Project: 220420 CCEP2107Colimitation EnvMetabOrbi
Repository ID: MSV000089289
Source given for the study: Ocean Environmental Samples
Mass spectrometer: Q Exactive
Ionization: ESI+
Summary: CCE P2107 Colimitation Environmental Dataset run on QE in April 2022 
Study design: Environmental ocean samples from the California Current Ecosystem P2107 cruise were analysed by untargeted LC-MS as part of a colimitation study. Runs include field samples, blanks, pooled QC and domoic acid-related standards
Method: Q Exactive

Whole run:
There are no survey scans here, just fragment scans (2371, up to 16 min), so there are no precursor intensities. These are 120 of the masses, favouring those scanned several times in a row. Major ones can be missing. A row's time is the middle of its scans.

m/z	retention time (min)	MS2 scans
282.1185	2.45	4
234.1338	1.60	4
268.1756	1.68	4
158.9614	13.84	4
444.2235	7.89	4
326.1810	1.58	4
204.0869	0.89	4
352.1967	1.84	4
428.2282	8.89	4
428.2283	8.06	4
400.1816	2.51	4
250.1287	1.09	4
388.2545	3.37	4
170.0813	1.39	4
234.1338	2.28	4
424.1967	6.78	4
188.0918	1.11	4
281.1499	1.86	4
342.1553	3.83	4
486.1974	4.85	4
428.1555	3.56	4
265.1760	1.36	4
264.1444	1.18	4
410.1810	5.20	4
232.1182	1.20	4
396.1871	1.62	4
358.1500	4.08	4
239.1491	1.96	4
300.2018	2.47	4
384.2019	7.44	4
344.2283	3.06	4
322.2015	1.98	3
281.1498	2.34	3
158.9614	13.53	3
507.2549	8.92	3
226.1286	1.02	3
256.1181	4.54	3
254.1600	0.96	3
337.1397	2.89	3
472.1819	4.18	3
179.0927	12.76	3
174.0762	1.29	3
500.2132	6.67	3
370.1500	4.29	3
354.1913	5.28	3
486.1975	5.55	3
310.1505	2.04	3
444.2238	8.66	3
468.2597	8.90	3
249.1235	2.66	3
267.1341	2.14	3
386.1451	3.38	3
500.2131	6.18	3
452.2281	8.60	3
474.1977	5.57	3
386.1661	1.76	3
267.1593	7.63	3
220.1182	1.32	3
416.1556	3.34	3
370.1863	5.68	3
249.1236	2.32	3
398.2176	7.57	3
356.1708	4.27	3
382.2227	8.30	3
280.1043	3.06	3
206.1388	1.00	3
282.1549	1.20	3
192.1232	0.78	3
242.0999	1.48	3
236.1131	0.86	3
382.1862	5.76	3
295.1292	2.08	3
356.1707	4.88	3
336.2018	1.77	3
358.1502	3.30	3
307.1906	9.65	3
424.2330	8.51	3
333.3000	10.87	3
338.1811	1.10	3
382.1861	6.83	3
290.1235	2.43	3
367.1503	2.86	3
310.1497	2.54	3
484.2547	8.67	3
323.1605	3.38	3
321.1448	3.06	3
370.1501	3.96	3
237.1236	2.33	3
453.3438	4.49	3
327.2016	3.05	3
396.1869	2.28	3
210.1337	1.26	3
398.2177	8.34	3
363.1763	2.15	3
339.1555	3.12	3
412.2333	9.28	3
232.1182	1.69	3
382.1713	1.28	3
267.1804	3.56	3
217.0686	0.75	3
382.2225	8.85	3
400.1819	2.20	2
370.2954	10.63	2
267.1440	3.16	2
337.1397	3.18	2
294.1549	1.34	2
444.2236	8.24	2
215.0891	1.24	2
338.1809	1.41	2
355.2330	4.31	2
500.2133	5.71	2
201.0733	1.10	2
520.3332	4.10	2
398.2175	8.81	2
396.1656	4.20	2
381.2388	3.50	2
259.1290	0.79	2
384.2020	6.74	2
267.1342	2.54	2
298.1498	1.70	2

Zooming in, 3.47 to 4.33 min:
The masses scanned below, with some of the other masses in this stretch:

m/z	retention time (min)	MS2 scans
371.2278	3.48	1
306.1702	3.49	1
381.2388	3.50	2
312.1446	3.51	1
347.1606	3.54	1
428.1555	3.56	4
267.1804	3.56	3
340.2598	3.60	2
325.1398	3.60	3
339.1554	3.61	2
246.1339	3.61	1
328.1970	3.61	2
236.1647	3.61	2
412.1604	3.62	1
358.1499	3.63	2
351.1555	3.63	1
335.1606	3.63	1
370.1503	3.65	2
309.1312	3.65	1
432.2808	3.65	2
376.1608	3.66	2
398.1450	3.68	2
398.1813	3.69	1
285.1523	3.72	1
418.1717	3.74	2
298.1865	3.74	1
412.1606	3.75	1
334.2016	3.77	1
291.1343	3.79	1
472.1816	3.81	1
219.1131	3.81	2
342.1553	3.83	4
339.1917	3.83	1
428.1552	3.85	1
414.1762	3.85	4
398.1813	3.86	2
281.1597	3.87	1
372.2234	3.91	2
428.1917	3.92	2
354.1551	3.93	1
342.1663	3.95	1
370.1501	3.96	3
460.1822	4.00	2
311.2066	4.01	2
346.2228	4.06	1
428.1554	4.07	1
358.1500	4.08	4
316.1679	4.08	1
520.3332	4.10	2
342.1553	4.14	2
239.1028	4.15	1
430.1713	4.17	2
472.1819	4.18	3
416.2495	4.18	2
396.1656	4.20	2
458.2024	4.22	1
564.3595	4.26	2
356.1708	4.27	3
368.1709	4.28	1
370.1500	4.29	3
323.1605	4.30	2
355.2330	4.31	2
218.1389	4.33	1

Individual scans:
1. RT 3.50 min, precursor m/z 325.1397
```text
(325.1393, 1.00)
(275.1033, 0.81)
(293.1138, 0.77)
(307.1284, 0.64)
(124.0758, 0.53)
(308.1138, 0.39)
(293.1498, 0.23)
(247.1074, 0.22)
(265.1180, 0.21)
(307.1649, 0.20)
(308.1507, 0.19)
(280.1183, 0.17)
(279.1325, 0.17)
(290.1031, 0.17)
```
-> The ion is C15H21N2O6+. A better scan would help confirm this. (p = 0.91).
Annotated peaks: 124.0758 C7H10NO+; 247.1074 C13H15N2O3+; 265.1180 C13H17N2O4+; 275.1033 C14H15N2O4+; 280.1183 C14H18NO5+; 290.1031 C15H16NO5+; 293.1138 C14H17N2O5+; 307.1284 C15H19N2O5+; 308.1138 C15H18NO6+; 325.1393 precursor

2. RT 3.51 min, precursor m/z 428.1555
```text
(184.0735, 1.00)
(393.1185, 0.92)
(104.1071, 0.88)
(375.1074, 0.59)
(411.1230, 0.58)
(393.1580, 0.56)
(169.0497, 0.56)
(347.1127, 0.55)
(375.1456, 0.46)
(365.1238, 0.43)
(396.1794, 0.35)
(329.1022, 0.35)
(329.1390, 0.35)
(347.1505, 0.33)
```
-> Tentative formulas, best first: C19H26NO10+, score 0.42. Mass differences fit H2O + NH3 to 393.1185. Fragments with one fitting formula: 169.0497 C8H9O4+, 104.1071 C5H14NO+. Possible markers: 104.1071 (choline).

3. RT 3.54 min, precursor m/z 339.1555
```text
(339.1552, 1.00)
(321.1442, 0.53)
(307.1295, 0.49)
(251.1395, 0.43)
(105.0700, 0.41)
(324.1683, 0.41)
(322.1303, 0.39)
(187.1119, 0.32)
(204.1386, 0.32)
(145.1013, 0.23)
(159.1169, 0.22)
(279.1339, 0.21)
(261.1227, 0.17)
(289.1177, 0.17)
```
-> Tentative composition C16H23N2O6+. A better scan would help confirm this. (p = 0.90).
Annotated peaks: 105.0700 C8H9+; 145.1013 C11H13+; 159.1169 C12H15+; 187.1119 C13H15O+; 204.1386 C13H18NO+; 251.1395 C13H19N2O3+; 261.1227 C14H17N2O3+; 279.1339 C14H19N2O4+; 289.1177 C15H17N2O4+; 307.1295 C15H19N2O5+; 321.1442 C16H21N2O5+; 339.1552 precursor
Candidates for C16H22N2O6 [M+H]+, with the chance of each: Pyriferine b, C=C1CCC(OC)C(=O)C1=C(O)C1(C)NC(=O)CCC(N)C(=O)O1 11%; something else 89%

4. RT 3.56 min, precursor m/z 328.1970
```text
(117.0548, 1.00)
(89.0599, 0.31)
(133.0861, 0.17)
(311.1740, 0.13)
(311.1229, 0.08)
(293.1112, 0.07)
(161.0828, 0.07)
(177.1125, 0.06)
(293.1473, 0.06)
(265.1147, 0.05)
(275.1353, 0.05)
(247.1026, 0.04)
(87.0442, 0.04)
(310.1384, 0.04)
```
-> [M+NH4]+ of C13H26O8; a weak lead is COC(=O)COCCOCCOCCOCCOCCO or something close to it. (p = 0.52).
Annotated peaks: 87.0442 C4H7O2+; 89.0599 C4H9O2+; 117.0548 C5H9O3+; 133.0861 C6H13O3+; 177.1125 C8H17O4+
Candidates for C13H26O8 [M+NH4]+, with the chance of each: COC(=O)COCCOCCOCCOCCOCCO 23%; something else 77%

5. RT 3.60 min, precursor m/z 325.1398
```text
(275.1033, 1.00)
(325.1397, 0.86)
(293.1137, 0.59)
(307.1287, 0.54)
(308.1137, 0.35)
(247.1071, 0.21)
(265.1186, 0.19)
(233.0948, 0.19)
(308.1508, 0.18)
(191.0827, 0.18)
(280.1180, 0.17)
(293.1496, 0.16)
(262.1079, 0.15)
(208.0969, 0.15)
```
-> Likely Quinoxalinedione + 2Methyl +, Cc1cc2[nH]c(=O)c(=O)n(CC(O)C(O)C(O)CO)c2cc1C or a close isomer (C15H20N2O6, [M+H]+). A better scan would help confirm this. (p = 0.72).
Annotated peaks: 208.0969 C11H14NO3+; 247.1071 C13H15N2O3+; 262.1079 C14H16NO4+; 265.1186 C13H17N2O4+; 275.1033 C14H15N2O4+; 280.1180 C14H18NO5+; 293.1137 C14H17N2O5+; 307.1287 C15H19N2O5+; 308.1137 C15H18NO6+; 325.1397 precursor
Candidates for C15H20N2O6 [M+H]+, with the chance of each: Quinoxalinedione + 2Methyl +, Cc1cc2[nH]c(=O)c(=O)n(CC(O)C(O)C(O)CO)c2cc1C 25%; something else 75%

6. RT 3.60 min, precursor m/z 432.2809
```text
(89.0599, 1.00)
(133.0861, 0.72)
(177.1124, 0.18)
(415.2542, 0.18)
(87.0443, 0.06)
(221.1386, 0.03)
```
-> Likely Nonaethylene glycol, OCCOCCOCCOCCOCCOCCOCCOCCOCCO (C18H38O10, [M+NH4]+). (p = 0.88). Likely class: Organooxygen compounds.
Annotated peaks: 87.0443 C4H7O2+; 89.0599 C4H9O2+ (piece *CCOCCO); 133.0861 C6H13O3+ (piece *CCOCCOCCO); 177.1124 C8H17O4+ (piece *CCOCCOCCOCCO); 415.2542 C18H39O10+
Candidates for C18H38O10 [M+NH4]+, with the chance of each: Nonaethylene glycol, OCCOCCOCCOCCOCCOCCOCCOCCOCCO 88%; something else 12%

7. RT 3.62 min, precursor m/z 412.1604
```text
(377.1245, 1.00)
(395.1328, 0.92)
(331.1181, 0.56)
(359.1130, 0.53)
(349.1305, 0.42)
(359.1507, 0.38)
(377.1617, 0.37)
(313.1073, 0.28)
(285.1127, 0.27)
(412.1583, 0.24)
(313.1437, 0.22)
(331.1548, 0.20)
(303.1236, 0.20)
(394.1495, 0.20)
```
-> Likely formula C19H22O9 ([M+NH4]+, ion C19H26NO9+). (p = 0.89).
Annotated peaks: 285.1127 C17H17O4+; 303.1236 C17H19O5+; 313.1073 C18H17O5+; 331.1181 C18H19O6+; 359.1130 C19H19O7+; 377.1245 C19H21O8+; 394.1495 C19H24NO8+; 412.1583 precursor

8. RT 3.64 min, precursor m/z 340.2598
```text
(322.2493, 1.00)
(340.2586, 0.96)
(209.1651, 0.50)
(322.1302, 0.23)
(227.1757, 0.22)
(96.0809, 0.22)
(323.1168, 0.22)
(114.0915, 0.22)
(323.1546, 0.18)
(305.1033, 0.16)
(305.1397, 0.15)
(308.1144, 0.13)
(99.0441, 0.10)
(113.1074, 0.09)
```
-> Tentatively O=C1CCCCCNC(=O)CCCCCNC(=O)CCCCCN1 (C18H33N3O3, [M+H]+). (p = 0.65). Likely class: Lactams.
Annotated peaks: 96.0809 C6H10N+; 99.0441 C5H7O2+; 113.1074 C6H13N2+; 114.0915 C6H12NO+; 209.1651 C12H21N2O+; 227.1757 C12H23N2O2+; 322.2493 C18H32N3O2+; 340.2586 precursor
Candidates, with the chance of each: O=C1CCCCCNC(=O)CCCCCNC(=O)CCCCCN1 as [M+H]+ 65%; 6-[6-(6-aminohexanoylamino)hexanoylamino]hexanoic acid, NCCCCCC(=O)NCCCCCC(=O)NCCCCCC(=O)O as [M+H-H2O]+ 3%; something else 32%

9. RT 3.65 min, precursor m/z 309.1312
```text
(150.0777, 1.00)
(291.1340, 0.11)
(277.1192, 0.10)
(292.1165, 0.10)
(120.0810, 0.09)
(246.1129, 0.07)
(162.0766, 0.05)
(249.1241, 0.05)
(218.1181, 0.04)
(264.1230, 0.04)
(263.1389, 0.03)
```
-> Likely formula C12H16N6O4 ([M+H]+, ion C12H17N6O4+). (p = 0.70).
Annotated peaks: 120.0810 C8H10N+; 150.0777 C6H8N5+; 162.0766 C6H12NO4+

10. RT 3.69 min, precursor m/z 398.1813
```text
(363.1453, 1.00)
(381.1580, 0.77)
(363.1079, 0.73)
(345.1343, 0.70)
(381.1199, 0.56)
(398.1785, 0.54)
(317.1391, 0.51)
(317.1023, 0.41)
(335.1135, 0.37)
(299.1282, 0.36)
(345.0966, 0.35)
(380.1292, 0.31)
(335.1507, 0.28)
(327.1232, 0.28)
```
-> Mass differences fit H2O + NH3 to 363.1453.

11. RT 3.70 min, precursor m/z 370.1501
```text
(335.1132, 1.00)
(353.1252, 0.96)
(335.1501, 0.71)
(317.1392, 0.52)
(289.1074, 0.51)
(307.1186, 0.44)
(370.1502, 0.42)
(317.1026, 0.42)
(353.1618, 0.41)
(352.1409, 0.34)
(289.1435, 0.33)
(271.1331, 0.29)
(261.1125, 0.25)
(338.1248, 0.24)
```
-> Likely formula C17H20O8 ([M+NH4]+, ion C17H24NO8+). (p = 0.86).
Annotated peaks: 261.1125 C15H17O4+; 289.1074 C16H17O5+; 307.1186 C16H19O6+; 317.1026 C17H17O6+; 335.1132 C17H19O7+; 370.1502 precursor

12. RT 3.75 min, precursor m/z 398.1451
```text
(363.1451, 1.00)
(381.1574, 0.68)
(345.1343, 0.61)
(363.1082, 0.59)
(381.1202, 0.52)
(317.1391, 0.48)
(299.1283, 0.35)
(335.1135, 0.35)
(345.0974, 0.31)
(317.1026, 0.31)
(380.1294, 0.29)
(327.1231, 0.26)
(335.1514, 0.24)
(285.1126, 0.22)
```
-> The ion is C18H24NO9+.

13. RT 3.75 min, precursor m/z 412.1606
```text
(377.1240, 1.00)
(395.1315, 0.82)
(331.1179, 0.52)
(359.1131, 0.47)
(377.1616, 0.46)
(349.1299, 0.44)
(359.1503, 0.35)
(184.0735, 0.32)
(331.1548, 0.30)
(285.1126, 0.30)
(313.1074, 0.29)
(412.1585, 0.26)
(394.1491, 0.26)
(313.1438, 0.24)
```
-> Mass differences fit H2O to 394.1491, H2O + NH3 to 377.1240.

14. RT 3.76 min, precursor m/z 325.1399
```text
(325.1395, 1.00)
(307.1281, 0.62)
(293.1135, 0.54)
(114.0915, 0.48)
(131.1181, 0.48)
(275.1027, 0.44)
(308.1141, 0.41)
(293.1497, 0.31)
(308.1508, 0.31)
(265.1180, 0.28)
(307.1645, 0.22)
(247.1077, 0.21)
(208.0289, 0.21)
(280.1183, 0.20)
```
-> The ion is C15H21N2O6+. (p = 0.94).
Annotated peaks: 114.0915 C6H12NO+; 131.1181 C6H15N2O+; 247.1077 C13H15N2O3+; 265.1180 C13H17N2O4+; 275.1027 C14H15N2O4+; 280.1183 C14H18NO5+; 293.1135 C14H17N2O5+; 308.1141 C15H18NO6+; 325.1395 precursor

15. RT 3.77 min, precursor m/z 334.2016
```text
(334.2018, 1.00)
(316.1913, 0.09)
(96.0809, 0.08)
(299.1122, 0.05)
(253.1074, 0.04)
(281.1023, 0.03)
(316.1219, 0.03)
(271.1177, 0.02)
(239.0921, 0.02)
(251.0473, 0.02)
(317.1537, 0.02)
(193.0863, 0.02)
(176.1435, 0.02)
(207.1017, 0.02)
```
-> Likely formula C19H27NO4 ([M+H]+, ion C19H28NO4+). (p = 0.76).
Annotated peaks: 96.0809 C6H10N+; 176.1435 C12H18N+; 193.0863 C11H13O3+; 207.1017 C12H15O3+; 316.1913 C19H26NO3+; 334.2018 precursor

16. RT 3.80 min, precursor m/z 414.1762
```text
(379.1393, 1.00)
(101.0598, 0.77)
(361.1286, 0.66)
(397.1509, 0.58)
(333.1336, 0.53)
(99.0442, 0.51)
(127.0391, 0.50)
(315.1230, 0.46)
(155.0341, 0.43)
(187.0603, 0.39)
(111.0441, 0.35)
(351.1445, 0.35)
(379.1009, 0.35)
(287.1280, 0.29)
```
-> Likely formula C19H24O9 ([M+NH4]+, ion C19H28NO9+). A better scan would help confirm this. (p = 0.93).
Annotated peaks: 99.0442 C5H7O2+; 101.0598 C5H9O2+; 111.0441 C6H7O2+; 127.0391 C6H7O3+; 155.0341 C7H7O4+; 187.0603 C8H11O5+; 287.1280 C17H19O4+; 315.1230 C18H19O5+; 333.1336 C18H21O6+; 351.1445 C18H23O7+; 361.1286 C19H21O7+; 379.1393 C19H23O8+

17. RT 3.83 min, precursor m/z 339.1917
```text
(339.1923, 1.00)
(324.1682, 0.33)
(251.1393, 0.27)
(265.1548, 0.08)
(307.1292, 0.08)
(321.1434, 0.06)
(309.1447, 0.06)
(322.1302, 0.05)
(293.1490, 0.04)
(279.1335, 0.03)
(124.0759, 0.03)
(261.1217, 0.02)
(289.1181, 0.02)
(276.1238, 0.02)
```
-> Tentative composition C17H27N2O5+. A better scan would help confirm this. (p = 0.77).
Annotated peaks: 124.0759 C7H10NO+; 251.1393 C13H19N2O3+; 265.1548 C14H21N2O3+; 276.1238 C15H18NO4+; 279.1335 C14H19N2O4+; 293.1490 C15H21N2O4+; 309.1447 C15H21N2O5+; 324.1682 C16H24N2O5+•; 339.1923 precursor

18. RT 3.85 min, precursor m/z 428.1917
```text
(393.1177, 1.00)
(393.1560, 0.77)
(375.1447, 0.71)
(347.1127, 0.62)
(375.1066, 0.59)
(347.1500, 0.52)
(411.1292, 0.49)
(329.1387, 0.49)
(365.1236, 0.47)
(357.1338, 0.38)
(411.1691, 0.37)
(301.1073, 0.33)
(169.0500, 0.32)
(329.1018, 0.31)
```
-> The ion is C20H30NO9+. (p = 0.99).
Annotated peaks: 169.0500 C8H9O4+; 301.1073 C17H17O5+; 329.1018 C18H17O6+; 329.1387 C19H21O5+; 347.1127 C18H19O7+; 347.1500 C19H23O6+; 357.1338 C20H21O6+; 365.1236 C18H21O8+; 375.1447 C20H23O7+

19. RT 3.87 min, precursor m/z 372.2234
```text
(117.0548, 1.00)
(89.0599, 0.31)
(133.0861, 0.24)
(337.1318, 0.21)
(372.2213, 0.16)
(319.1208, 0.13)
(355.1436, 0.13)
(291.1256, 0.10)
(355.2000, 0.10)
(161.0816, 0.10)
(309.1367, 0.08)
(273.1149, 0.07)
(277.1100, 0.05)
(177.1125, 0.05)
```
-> [M+NH4]+ of C15H30O9; a weak lead is COC(=O)COCCOCCOCCOCCOCCOCCO or something close to it. (p = 0.52). Likely class: Carboxylic acids and derivatives.
Annotated peaks: 89.0599 C4H9O2+; 117.0548 C5H9O3+; 133.0861 C6H13O3+; 161.0816 C7H13O4+; 177.1125 C8H17O4+; 372.2213 precursor
Candidates for C15H30O9 [M+NH4]+, with the chance of each: COC(=O)COCCOCCOCCOCCOCCOCCO 17%; O=C(O)CCOCCOCCOCCOCCOCCOCCO 4%; something else 79%

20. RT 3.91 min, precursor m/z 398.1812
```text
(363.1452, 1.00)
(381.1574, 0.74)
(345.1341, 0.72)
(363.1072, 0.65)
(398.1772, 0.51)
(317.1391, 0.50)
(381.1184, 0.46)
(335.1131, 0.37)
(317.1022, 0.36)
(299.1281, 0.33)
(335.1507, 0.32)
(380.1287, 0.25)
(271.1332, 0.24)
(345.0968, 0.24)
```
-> Mass differences fit H2O + NH3 to 363.1452.

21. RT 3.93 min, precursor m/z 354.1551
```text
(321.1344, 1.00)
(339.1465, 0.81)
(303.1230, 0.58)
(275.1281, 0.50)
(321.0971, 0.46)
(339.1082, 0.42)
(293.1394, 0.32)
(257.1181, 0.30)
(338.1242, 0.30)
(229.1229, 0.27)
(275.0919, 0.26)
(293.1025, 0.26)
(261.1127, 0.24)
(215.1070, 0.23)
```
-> Tentative composition C17H24NO7+. (p = 0.81).
Annotated peaks: 215.1070 C14H15O2+; 229.1229 C15H17O2+; 257.1181 C16H17O3+; 261.1127 C15H17O4+; 275.0919 C15H15O5+; 275.1281 C16H19O4+; 293.1025 C15H17O6+; 293.1394 C16H21O5+; 338.1242 C16H20NO7+

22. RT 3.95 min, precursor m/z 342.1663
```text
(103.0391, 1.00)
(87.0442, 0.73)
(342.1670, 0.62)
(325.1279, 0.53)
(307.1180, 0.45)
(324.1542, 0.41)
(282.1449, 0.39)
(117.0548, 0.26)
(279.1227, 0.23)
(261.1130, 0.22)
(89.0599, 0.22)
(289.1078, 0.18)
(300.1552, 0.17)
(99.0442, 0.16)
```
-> Tentative composition C15H24N3O6+. A better scan would help confirm this. (p = 0.69).
Annotated peaks: 87.0442 C4H7O2+; 89.0599 C4H9O2+; 99.0442 C5H7O2+; 103.0391 C4H7O3+; 117.0548 C5H9O3+; 282.1449 C13H20N3O4+; 300.1552 C13H22N3O5+; 342.1670 precursor

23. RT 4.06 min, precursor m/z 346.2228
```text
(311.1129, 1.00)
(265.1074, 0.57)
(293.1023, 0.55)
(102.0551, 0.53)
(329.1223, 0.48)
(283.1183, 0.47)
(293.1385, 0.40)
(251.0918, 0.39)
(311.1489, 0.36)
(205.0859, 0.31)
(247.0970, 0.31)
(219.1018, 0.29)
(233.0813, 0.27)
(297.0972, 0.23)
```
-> Reads as calcium adduct ion (CaC12H35N4O3Na+). (p = 0.71)

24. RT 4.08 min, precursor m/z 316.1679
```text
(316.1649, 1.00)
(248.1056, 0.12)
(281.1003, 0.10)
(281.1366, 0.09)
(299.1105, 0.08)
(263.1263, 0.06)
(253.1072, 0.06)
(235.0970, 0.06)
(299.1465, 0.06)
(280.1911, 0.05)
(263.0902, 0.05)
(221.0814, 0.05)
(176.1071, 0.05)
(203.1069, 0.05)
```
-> Reads as calcium adduct ion (CaC13H28N2O4+). (p = 0.63)

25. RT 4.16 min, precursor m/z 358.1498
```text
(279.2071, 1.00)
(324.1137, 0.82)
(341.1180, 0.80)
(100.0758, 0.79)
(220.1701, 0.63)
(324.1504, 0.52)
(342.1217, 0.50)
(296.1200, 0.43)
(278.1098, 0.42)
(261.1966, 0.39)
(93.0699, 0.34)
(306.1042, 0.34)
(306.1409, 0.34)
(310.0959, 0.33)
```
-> The ion is C16H24NO8+. A better scan would help confirm this. (p = 0.98).
Annotated peaks: 93.0699 C7H9+

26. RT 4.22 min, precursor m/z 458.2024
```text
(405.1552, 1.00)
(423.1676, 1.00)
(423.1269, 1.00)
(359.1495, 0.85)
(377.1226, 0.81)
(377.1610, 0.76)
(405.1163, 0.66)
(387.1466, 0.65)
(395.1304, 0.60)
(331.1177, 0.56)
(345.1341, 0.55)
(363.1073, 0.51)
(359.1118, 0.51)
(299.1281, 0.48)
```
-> Likely formula C21H28O10 ([M+NH4]+, ion C21H32NO10+).

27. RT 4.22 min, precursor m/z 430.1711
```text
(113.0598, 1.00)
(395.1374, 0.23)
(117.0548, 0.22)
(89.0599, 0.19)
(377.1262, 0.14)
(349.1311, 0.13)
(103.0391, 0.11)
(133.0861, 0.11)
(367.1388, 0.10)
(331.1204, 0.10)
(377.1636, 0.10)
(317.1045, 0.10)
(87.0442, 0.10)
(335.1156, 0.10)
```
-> Likely formula C19H24O10 ([M+NH4]+, ion C19H28NO10+). A better scan would help confirm this. (p = 0.92).
Annotated peaks: 87.0442 C4H7O2+; 89.0599 C4H9O2+; 103.0391 C4H7O3+; 113.0598 C6H9O2+; 117.0548 C5H9O3+; 133.0861 C6H13O3+; 367.1388 C18H23O8+

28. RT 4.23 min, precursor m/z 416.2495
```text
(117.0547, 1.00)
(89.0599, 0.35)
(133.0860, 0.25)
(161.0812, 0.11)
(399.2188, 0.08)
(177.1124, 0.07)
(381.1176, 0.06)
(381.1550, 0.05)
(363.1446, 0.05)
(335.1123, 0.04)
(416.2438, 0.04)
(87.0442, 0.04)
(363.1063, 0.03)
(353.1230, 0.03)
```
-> [M+NH4]+ of C17H34O10; a weak lead is COC(=O)COCCOCCOCCOCCOCCOCCOCCO or something close to it. (p = 0.52). Likely class: Carboxylic acids and derivatives.
Annotated peaks: 89.0599 C4H9O2+; 117.0547 C5H9O3+; 133.0860 C6H13O3+; 161.0812 C7H13O4+; 177.1124 C8H17O4+
Candidates for C17H34O10 [M+NH4]+, with the chance of each: COC(=O)COCCOCCOCCOCCOCCOCCOCCO 38%; something else 62%

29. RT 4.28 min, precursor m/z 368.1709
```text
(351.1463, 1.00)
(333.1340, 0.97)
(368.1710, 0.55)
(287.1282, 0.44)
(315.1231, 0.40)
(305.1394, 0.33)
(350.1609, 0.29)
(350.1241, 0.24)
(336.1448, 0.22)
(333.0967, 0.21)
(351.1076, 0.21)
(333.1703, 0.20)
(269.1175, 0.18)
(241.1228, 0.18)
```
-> The ion is C18H26NO7+. (p = 1.00).
Annotated peaks: 241.1228 C16H17O2+; 269.1175 C17H17O3+; 287.1282 C17H19O4+; 305.1394 C17H21O5+; 315.1231 C18H19O5+; 333.1340 C18H21O6+; 336.1448 C17H22NO6+; 350.1609 C18H24NO6+; 368.1710 precursor

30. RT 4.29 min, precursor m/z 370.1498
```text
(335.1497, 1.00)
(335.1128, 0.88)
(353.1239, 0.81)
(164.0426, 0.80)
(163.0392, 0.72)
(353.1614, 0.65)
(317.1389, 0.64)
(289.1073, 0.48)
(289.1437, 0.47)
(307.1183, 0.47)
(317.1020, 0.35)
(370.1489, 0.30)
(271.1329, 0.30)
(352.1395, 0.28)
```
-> The ion is C17H24NO8+. (p = 0.99).
Annotated peaks: 163.0392 C9H7O3+; 289.1073 C16H17O5+; 307.1183 C16H19O6+; 317.1020 C17H17O6+; 335.1128 C17H19O7+; 352.1395 C17H22NO7+; 353.1239 C17H21O8+; 370.1489 precursor

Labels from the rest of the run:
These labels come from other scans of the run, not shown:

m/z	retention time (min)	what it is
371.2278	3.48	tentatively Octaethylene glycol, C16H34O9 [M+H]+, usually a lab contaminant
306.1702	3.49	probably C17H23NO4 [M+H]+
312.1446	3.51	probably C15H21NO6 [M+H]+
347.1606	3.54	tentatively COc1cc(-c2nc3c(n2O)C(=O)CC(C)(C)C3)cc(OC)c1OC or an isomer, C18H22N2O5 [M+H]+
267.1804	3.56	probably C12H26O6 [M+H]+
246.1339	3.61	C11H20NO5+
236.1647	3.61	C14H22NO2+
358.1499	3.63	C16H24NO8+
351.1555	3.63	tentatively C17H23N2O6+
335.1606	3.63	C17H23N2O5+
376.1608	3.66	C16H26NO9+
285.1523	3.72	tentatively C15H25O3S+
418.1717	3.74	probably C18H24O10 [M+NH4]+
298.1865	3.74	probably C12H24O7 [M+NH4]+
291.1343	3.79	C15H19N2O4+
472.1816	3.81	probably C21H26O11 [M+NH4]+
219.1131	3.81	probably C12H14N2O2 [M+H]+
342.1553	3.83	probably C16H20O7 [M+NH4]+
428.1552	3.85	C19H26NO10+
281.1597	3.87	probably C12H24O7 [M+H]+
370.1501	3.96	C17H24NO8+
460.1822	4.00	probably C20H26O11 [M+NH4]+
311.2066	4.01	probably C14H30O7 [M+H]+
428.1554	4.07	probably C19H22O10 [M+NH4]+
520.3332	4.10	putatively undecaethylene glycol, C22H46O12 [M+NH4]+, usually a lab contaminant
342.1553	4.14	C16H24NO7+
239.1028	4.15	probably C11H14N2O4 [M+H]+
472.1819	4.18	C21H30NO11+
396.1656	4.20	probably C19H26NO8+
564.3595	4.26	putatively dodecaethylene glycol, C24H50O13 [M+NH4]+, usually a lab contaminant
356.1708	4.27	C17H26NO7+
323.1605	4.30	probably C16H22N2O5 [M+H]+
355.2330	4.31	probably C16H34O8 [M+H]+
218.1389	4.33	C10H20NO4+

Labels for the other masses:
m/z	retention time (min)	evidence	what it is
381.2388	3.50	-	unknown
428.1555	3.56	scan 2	unknown
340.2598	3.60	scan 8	tentatively O=C1CCCCCNC(=O)CCCCCNC(=O)CCCCCN1, C18H33N3O3 [M+H]+, usually a lab contaminant
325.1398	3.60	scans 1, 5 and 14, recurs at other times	likely Quinoxalinedione + 2Methyl + or an isomer, C15H20N2O6 [M+H]+ (perhaps background, or a peak's tail)
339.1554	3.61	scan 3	tentatively C16H23N2O6+
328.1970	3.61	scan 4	tentatively COC(=O)COCCOCCOCCOCCOCCO or an isomer, C13H26O8 [M+NH4]+, usually a lab contaminant
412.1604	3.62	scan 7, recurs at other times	probably C19H22O9 [M+NH4]+ (perhaps background, or a peak's tail)
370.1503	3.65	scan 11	probably C17H20O8 [M+NH4]+
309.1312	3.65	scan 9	probably C12H16N6O4 [M+H]+
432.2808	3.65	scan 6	likely Nonaethylene glycol, C18H38O10 [M+NH4]+, usually a lab contaminant
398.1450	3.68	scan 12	probably C18H24NO9+
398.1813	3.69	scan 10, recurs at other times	unknown (perhaps background, or a peak's tail)
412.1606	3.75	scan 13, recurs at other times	unknown (perhaps background, or a peak's tail)
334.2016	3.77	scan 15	probably C19H27NO4 [M+H]+
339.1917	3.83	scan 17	tentatively C17H27N2O5+
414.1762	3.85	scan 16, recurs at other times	probably C19H24O9 [M+NH4]+ (perhaps background, or a peak's tail)
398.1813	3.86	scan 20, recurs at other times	unknown (perhaps background, or a peak's tail)
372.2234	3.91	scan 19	tentatively COC(=O)COCCOCCOCCOCCOCCOCCO or an isomer, C15H30O9 [M+NH4]+, usually a lab contaminant
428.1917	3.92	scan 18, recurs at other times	C20H30NO9+ (perhaps background, or a peak's tail)
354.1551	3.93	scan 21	tentatively C17H24NO7+
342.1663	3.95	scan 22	tentatively C15H24N3O6+
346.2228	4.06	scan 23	probably a calcium adduct ion
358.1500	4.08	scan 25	probably C16H24NO8+
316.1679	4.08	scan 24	probably a calcium adduct ion
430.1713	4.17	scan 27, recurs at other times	probably C19H24O10 [M+NH4]+ (perhaps background, or a peak's tail)
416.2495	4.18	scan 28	tentatively COC(=O)COCCOCCOCCOCCOCCOCCOCCO or an isomer, C17H34O10 [M+NH4]+, usually a lab contaminant
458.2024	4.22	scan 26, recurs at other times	probably C21H28O10 [M+NH4]+ (perhaps background, or a peak's tail)
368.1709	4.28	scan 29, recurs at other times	C18H26NO7+ (perhaps background, or a peak's tail)
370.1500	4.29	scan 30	C17H24NO8+